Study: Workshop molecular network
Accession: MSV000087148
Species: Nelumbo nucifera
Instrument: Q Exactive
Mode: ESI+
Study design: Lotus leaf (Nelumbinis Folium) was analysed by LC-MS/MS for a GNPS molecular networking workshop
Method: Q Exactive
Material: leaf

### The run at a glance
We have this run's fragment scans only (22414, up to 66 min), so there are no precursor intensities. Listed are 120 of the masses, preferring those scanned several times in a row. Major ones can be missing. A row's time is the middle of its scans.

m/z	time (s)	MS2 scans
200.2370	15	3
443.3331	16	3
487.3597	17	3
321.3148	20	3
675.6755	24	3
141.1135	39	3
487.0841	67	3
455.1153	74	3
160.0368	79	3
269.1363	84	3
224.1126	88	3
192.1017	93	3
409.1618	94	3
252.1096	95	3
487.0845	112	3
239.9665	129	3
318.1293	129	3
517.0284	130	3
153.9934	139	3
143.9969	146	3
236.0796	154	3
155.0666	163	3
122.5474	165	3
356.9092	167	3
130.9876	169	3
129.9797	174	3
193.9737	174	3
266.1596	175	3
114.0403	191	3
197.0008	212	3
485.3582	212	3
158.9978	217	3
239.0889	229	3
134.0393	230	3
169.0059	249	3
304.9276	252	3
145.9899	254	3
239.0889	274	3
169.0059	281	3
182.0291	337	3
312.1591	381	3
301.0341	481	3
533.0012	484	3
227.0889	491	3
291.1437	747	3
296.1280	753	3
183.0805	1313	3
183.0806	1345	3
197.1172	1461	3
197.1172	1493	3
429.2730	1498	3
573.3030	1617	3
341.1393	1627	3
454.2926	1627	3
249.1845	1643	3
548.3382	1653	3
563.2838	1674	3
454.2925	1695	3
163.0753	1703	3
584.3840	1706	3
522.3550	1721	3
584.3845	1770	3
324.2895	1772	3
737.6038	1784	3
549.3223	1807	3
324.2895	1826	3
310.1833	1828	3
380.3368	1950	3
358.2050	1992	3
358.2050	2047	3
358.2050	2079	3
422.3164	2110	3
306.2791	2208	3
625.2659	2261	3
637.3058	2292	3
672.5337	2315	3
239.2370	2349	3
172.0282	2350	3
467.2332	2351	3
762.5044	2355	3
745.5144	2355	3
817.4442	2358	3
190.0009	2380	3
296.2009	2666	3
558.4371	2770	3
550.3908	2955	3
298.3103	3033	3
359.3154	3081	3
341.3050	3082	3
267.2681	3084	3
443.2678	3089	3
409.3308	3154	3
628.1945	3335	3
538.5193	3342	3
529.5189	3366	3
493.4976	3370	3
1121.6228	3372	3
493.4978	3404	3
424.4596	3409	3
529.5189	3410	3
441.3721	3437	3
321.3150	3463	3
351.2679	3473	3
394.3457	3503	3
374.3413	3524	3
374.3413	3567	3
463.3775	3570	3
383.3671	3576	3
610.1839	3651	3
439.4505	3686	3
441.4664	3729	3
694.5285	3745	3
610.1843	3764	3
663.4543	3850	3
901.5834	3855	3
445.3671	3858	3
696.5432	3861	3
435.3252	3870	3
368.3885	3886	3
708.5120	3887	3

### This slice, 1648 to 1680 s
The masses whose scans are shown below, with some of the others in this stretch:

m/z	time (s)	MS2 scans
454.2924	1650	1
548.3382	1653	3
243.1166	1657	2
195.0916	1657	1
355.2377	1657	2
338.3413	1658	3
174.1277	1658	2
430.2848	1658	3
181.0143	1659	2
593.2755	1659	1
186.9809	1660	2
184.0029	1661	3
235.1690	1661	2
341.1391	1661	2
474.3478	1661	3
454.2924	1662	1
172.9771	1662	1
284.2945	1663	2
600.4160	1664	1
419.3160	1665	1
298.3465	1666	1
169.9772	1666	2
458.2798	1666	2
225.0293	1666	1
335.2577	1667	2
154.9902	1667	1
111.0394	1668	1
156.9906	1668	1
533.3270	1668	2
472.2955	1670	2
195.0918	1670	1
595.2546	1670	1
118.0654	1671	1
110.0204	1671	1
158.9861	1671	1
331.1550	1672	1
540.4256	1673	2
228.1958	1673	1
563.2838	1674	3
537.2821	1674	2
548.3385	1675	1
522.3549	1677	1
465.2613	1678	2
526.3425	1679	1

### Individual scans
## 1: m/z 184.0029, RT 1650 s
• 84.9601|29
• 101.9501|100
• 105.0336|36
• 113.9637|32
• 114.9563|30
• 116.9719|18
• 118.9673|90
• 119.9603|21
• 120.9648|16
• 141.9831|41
Reads as inorganic or metal-containing ion.

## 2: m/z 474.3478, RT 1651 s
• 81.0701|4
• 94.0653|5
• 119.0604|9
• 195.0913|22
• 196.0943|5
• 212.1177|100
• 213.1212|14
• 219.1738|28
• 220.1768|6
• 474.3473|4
Low-mass fragments fit 119.0604 C7H7N2+, 94.0653 C6H8N+.

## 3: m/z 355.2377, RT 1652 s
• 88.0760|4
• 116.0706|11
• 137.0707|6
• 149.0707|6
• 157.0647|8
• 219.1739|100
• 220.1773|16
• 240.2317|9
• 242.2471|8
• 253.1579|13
Tentative composition C22H31N2O2+. The call may need more than this one scan.
Chance of each structure for C22H30N2O2 [M+H]+: 1-[(3,5-ditert-butyl-4-hydroxyphenyl)methyl]-3-phenylurea, CC(C)(C)c1cc(CNC(=O)Nc2ccccc2)cc(C(C)(C)C)c1O: 20%; none of these: 80%
Peaks: 219.1739 = C15H23O+; 157.0647 = C11H9O+; 149.0707 = C8H9N2O+; 137.0707 = C7H9N2O+; 116.0706 = C5H10NO2+

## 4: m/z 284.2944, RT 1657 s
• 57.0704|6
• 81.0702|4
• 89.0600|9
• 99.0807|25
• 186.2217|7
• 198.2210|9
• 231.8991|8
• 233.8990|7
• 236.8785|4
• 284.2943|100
Ion C18H38NO+, likely [M+H]+ of C18H37NO; structure open.
Peaks: 284.2943 = C18H38NO+ (precursor); 198.2210 = C13H28N+; 186.2217 = C12H28N+; 99.0807 = C6H11O+; 81.0702 = C6H9+; 57.0704 = C4H9+

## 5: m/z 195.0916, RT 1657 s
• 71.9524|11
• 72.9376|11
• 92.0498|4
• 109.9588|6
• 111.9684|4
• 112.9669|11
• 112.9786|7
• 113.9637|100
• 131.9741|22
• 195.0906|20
Reads as inorganic or metal-containing ion.

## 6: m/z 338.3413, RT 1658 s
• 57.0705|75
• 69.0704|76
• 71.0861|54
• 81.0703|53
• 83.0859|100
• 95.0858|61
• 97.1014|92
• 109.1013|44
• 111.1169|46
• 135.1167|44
Probably FA 22:1 amide, C22H43NO, as [M+H]+.
Peaks: 135.1167 = C10H15+; 111.1169 = C8H15+; 109.1013 = C8H13+; 97.1014 = C7H13+; 95.0858 = C7H11+; 83.0859 = C6H11+; 81.0703 = C6H9+; 71.0861 = C5H11+; 69.0704 = C5H9+; 57.0705 = C4H9+

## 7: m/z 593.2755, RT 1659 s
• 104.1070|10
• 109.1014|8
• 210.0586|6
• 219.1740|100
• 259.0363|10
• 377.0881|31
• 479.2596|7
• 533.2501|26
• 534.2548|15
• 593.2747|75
Low-mass fragments fit 109.1014 C8H13+, 104.1070 C5H14NO+.

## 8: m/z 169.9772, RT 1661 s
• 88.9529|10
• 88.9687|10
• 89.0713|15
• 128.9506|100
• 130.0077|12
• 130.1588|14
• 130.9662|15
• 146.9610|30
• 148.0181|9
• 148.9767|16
Reads as inorganic or metal-containing ion.

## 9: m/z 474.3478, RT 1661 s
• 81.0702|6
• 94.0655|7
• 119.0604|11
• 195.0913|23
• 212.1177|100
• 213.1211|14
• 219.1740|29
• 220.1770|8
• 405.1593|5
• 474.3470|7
Low-mass fragments fit 119.0604 C7H7N2+, 94.0655 C6H8N+, 81.0702 C6H9+.

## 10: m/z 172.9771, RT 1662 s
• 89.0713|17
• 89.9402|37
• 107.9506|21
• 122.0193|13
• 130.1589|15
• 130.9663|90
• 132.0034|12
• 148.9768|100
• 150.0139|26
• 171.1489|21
Reads as inorganic or metal-containing ion.

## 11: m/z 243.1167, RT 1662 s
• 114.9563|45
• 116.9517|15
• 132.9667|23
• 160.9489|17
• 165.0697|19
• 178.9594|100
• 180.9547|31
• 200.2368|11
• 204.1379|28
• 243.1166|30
Ion formula C19H15+; adduct and structure open. This scan alone may not settle the call. Much of the strong signal is not assigned to this ion.

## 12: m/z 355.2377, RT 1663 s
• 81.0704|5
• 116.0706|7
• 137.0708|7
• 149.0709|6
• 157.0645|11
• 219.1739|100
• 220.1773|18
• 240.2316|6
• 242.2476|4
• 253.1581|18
Tentative composition C22H31N2O2+. The call may need more than this one scan.
Chance of each structure for C22H30N2O2 [M+H]+: 1-[(3,5-ditert-butyl-4-hydroxyphenyl)methyl]-3-phenylurea, CC(C)(C)c1cc(CNC(=O)Nc2ccccc2)cc(C(C)(C)C)c1O: 20%; none of these: 80%
Peaks: 253.1581 = C18H21O+; 219.1739 = C15H23O+; 157.0645 = C11H9O+; 149.0709 = C8H9N2O+; 137.0708 = C7H9N2O+; 116.0706 = C5H10NO2+; 81.0704 = C6H9+

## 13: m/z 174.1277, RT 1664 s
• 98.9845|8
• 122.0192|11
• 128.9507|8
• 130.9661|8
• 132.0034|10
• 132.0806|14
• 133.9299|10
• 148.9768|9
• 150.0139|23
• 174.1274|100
Tentative composition C12H16N+.

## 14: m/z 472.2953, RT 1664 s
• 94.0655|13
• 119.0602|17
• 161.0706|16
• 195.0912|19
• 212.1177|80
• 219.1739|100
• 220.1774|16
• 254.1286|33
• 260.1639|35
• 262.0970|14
Ion C30H38N3O2+, likely [M+H]+ of C30H37N3O2; structure open. Class: Benzene and substituted derivatives.
Chance of each structure for C30H37N3O2 [M+H]+: CC(C)(C)c1cc(CCC(=O)NC(=Nc2ccccc2)Nc2ccccc2)cc(C(C)(C)C)c1O (in silico): 19%; none of these: 81%
Peaks: 262.0970 = C16H12N3O+; 260.1639 = C16H22NO2+; 254.1286 = C15H16N3O+; 219.1739 = C15H23O+; 212.1177 = C13H14N3+; 195.0912 = C13H11N2+; 161.0706 = C9H9N2O+; 119.0602 = C7H7N2+; 94.0655 = C6H8N+

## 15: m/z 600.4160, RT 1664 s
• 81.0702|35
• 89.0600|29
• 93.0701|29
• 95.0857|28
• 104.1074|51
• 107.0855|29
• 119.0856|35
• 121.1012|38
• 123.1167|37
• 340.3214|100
Low-mass fragments fit 123.1167 C9H15+, 121.1012 C9H13+, 119.0856 C9H11+, 107.0855 C8H11+, 104.1074 C5H14NO+, 95.0857 C7H11+, 93.0701 C7H9+, 89.0600 C4H9O2+, 81.0702 C6H9+. Often a marker: 104.1074 (choline), 89.0600 (polyethylene glycol unit); isomers are possible.

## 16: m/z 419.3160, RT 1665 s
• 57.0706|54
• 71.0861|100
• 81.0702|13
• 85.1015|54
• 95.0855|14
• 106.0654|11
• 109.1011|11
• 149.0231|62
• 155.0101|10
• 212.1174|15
Tentatively Diisononyl phthalate, CC(C)CCCCCCOC(=O)c1ccccc1C(=O)OCCCCCCC(C)C or a related isomer (C26H42O4, [M+H]+).
Peaks: 149.0231 = C8H5O3+; 109.1011 = C8H13+; 95.0855 = C7H11+; 85.1015 = C6H13+; 81.0702 = C6H9+; 71.0861 = C5H11+; 57.0706 = C4H9+

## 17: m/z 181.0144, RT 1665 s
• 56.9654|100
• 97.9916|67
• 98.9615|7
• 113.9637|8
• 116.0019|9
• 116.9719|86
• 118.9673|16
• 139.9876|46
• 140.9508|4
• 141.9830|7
Reads as inorganic or metal-containing ion.

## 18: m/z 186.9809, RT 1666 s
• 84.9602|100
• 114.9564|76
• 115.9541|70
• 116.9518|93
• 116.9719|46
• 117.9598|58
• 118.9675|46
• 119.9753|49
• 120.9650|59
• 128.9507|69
Reads as inorganic or metal-containing ion.

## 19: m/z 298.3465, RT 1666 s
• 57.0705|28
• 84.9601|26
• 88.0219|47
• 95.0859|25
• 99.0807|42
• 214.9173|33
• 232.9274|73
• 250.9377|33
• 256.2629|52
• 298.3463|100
Tentative composition C20H44N+. The call may need more than this one scan. Much of the strong signal is not assigned to this ion.

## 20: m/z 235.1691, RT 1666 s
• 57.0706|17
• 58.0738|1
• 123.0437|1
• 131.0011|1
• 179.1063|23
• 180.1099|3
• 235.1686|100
Tentatively 3,5-Ditert-butyl-4-hydroxybenzaldehyde, CC(C)(C)c1cc(C=O)cc(C(C)(C)C)c1O or a related isomer (C15H22O2, [M+H]+).
Chance of each structure for C15H22O2 [M+H]+: 3,5-Ditert-butyl-4-hydroxybenzaldehyde, CC(C)(C)c1cc(C=O)cc(C(C)(C)C)c1O: 44%; 3,5-Di-tert-butylsalicylaldehyde, CC(C)(C)c1cc(C=O)c(O)c(C(C)(C)C)c1: 6%; none of these: 50%
Peaks: 235.1686 = C15H23O2+ (precursor); 179.1063 = C11H15O2+; 123.0437 = C7H7O2+; 57.0706 = C4H9+

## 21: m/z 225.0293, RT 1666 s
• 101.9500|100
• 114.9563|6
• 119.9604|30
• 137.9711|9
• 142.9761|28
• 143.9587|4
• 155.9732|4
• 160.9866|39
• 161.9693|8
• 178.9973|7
Reads as inorganic or metal-containing ion.

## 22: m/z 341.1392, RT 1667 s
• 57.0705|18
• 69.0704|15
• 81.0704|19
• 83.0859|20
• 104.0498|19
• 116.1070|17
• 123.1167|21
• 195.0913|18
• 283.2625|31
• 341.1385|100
Low-mass fragments fit 123.1167 C9H15+, 116.1070 C6H14NO+, 104.0498 C7H6N+, 83.0859 C6H11+, 81.0704 C6H9+, 69.0704 C5H9+.

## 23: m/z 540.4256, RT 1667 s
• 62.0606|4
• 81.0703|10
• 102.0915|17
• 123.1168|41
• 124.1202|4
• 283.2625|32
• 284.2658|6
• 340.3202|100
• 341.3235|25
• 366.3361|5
Ion C31H58NO6+, likely [M+H]+ of C31H57NO6; structure open.

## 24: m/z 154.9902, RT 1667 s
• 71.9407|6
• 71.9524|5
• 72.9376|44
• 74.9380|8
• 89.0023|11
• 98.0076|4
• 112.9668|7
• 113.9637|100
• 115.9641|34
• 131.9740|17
Reads as inorganic or metal-containing ion.

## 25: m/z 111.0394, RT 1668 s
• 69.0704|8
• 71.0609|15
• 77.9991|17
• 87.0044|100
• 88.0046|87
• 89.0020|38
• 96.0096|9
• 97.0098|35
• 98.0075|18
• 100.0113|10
No annotation.

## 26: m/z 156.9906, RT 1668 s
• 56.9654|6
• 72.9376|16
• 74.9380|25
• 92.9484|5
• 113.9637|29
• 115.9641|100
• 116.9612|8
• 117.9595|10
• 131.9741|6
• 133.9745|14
Reads as inorganic or metal-containing ion.

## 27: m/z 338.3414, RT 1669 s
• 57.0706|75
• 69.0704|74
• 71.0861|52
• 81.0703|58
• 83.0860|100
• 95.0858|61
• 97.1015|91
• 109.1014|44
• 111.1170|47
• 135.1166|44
Probably FA 22:1 amide, C22H43NO, as [M+H]+.
Peaks: 135.1166 = C10H15+; 111.1170 = C8H15+; 109.1014 = C8H13+; 97.1015 = C7H13+; 95.0858 = C7H11+; 83.0860 = C6H11+; 81.0703 = C6H9+; 71.0861 = C5H11+; 69.0704 = C5H9+; 57.0706 = C4H9+

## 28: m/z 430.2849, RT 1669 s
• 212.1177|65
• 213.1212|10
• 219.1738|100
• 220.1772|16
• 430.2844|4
Tentative composition C28H36N3O+.
Chance of each structure for C28H35N3O [M+H]+: CC(C)(C)c1cc(CNC(=Nc2ccccc2)Nc2ccccc2)cc(C(C)(C)C)c1O (in silico): 13%; none of these: 87%
Peaks: 430.2844 = C28H36N3O+ (precursor); 219.1738 = C15H23O+; 212.1177 = C13H14N3+

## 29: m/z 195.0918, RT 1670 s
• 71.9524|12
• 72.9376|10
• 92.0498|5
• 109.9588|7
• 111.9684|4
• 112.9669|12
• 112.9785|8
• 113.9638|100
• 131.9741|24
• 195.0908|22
Reads as inorganic or metal-containing ion.

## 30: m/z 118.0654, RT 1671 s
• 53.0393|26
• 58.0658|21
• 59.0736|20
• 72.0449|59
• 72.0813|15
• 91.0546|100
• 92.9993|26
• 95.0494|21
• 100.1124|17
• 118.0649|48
Ion formula C8H8N+; adduct and structure open.

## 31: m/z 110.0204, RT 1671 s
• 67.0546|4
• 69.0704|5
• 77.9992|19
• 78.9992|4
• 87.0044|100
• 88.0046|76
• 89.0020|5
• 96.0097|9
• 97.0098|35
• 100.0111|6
Reads as inorganic or metal-containing ion.

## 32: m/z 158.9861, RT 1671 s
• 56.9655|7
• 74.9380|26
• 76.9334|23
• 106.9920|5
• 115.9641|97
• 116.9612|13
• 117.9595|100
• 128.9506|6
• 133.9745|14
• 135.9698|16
Reads as inorganic or metal-containing ion.

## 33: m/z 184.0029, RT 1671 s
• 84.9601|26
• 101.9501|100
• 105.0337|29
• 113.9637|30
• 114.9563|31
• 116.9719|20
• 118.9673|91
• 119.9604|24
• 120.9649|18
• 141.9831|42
Reads as inorganic or metal-containing ion.

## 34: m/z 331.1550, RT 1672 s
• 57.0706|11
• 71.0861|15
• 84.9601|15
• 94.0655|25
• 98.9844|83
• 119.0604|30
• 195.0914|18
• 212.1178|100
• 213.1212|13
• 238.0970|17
Tentative composition C20H19N4O+. Class: Benzene and substituted derivatives.
Chance of each structure for C20H18N4O [M+H]+: 1-(N,N'-diphenylcarbamimidoyl)-3-phenylurea, O=C(NC(=Nc1ccccc1)Nc1ccccc1)Nc1ccccc1: 34%; none of these: 66%
Peaks: 238.0970 = C14H12N3O+; 212.1178 = C13H14N3+; 195.0914 = C13H11N2+; 119.0604 = C7H7N2+; 94.0655 = C6H8N+; 71.0861 = C5H11+; 57.0706 = C4H9+

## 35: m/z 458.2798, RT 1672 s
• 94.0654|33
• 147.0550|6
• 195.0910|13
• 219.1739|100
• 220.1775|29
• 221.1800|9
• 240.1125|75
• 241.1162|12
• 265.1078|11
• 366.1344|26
Low-mass fragments fit 147.0550 C8H7N2O+, 94.0654 C6H8N+.

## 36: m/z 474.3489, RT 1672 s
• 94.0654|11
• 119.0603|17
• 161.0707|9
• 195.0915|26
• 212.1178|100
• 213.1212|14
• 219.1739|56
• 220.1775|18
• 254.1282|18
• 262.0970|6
Low-mass fragments fit 161.0707 C9H9N2O+, 119.0603 C7H7N2+, 94.0654 C6H8N+.

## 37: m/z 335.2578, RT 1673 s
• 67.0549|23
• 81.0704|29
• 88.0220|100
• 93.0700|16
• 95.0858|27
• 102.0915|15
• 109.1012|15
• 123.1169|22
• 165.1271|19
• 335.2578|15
Ion formula C21H35O3+; adduct and structure open.
Peaks: 335.2578 = C21H35O3+ (precursor); 165.1271 = C11H17O+; 123.1169 = C9H15+; 109.1012 = C8H13+; 95.0858 = C7H11+; 93.0700 = C7H9+; 81.0704 = C6H9+; 67.0549 = C5H7+

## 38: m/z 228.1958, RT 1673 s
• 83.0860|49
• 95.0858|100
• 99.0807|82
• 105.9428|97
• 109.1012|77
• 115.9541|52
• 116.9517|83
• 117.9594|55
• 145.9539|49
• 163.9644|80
Tentative composition C13H26NO2+.

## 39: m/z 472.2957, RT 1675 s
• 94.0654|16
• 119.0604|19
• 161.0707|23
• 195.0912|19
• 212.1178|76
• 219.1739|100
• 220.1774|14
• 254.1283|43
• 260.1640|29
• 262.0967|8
Ion C30H38N3O2+, likely [M+H]+ of C30H37N3O2; structure open. Class: Benzene and substituted derivatives.
Chance of each structure for C30H37N3O2 [M+H]+: CC(C)(C)c1cc(CCC(=O)NC(=Nc2ccccc2)Nc2ccccc2)cc(C(C)(C)C)c1O (in silico): 19%; none of these: 81%
Peaks: 260.1640 = C16H22NO2+; 254.1283 = C15H16N3O+; 219.1739 = C15H23O+; 212.1178 = C13H14N3+; 195.0912 = C13H11N2+; 161.0707 = C9H9N2O+; 119.0604 = C7H7N2+; 94.0654 = C6H8N+

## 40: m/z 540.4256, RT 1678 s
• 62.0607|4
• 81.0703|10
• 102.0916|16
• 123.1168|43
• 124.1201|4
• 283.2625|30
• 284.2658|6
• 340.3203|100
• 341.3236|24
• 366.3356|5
Ion C31H58NO6+, likely [M+H]+ of C31H57NO6; structure open.

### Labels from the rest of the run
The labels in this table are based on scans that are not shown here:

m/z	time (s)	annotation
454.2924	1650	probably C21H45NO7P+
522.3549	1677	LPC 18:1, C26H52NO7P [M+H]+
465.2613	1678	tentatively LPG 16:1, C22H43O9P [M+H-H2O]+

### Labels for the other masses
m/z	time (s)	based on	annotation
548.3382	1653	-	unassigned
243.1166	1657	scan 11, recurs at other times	probably C19H15+ (the spectrum may be mixed) (perhaps background, or a peak's tail)
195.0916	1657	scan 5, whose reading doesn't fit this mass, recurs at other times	unassigned (perhaps background, or a peak's tail)
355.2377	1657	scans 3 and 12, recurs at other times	tentatively C22H31N2O2+ (perhaps background, or a peak's tail)
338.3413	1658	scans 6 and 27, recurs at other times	likely FA 22:1 amide, C22H43NO [M+H]+, usually a lab contaminant (perhaps background, or a peak's tail)
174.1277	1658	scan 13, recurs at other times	tentatively C12H16N+ (perhaps background, or a peak's tail)
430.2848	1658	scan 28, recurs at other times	tentatively C28H36N3O+ (perhaps background, or a peak's tail)
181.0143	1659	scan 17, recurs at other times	probably an inorganic or metal-containing ion (perhaps background, or a peak's tail)
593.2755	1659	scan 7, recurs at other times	unassigned (perhaps background, or a peak's tail)
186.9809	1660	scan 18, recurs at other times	probably an inorganic or metal-containing ion (perhaps background, or a peak's tail)
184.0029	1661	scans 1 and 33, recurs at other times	probably an inorganic or metal-containing ion (perhaps background, or a peak's tail)
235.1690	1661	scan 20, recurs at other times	tentatively 3,5-Ditert-butyl-4-hydroxybenzaldehyde or an isomer, C15H22O2 [M+H]+, usually a lab contaminant (perhaps background, or a peak's tail)
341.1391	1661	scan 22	unassigned
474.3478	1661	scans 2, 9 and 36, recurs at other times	unassigned (perhaps background, or a peak's tail)
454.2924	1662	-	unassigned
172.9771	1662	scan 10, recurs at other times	probably an inorganic or metal-containing ion (perhaps background, or a peak's tail)
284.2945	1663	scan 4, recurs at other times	probably C18H37NO [M+H]+ (perhaps background, or a peak's tail)
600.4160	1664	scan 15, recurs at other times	unassigned (perhaps background, or a peak's tail)
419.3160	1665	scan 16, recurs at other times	tentatively Diisononyl phthalate or an isomer, C26H42O4 [M+H]+, usually a lab contaminant (perhaps background, or a peak's tail)
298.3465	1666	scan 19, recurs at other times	tentatively C20H44N+ (the spectrum may be mixed) (perhaps background, or a peak's tail)
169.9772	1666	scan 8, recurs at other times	probably an inorganic or metal-containing ion (perhaps background, or a peak's tail)
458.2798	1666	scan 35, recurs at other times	unassigned (perhaps background, or a peak's tail)
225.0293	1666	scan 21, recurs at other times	probably an inorganic or metal-containing ion (perhaps background, or a peak's tail)
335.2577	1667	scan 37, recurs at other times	C21H35O3+ (perhaps background, or a peak's tail)
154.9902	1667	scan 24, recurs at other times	probably an inorganic or metal-containing ion (perhaps background, or a peak's tail)
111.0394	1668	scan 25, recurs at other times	unassigned (perhaps background, or a peak's tail)
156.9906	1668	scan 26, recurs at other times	probably an inorganic or metal-containing ion (perhaps background, or a peak's tail)
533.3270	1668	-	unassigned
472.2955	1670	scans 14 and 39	probably C30H37N3O2 [M+H]+
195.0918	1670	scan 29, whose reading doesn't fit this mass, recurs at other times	unassigned (perhaps background, or a peak's tail)
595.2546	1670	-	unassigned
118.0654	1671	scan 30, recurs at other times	probably C8H8N+ (perhaps background, or a peak's tail)
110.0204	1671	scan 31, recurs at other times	probably an inorganic or metal-containing ion (perhaps background, or a peak's tail)
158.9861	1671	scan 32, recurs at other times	probably an inorganic or metal-containing ion (perhaps background, or a peak's tail)
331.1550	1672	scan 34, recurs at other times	tentatively C20H19N4O+ (perhaps background, or a peak's tail)
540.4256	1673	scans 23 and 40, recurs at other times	probably C31H57NO6 [M+H]+ (perhaps background, or a peak's tail)
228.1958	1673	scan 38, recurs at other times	tentatively C13H26NO2+ (perhaps background, or a peak's tail)
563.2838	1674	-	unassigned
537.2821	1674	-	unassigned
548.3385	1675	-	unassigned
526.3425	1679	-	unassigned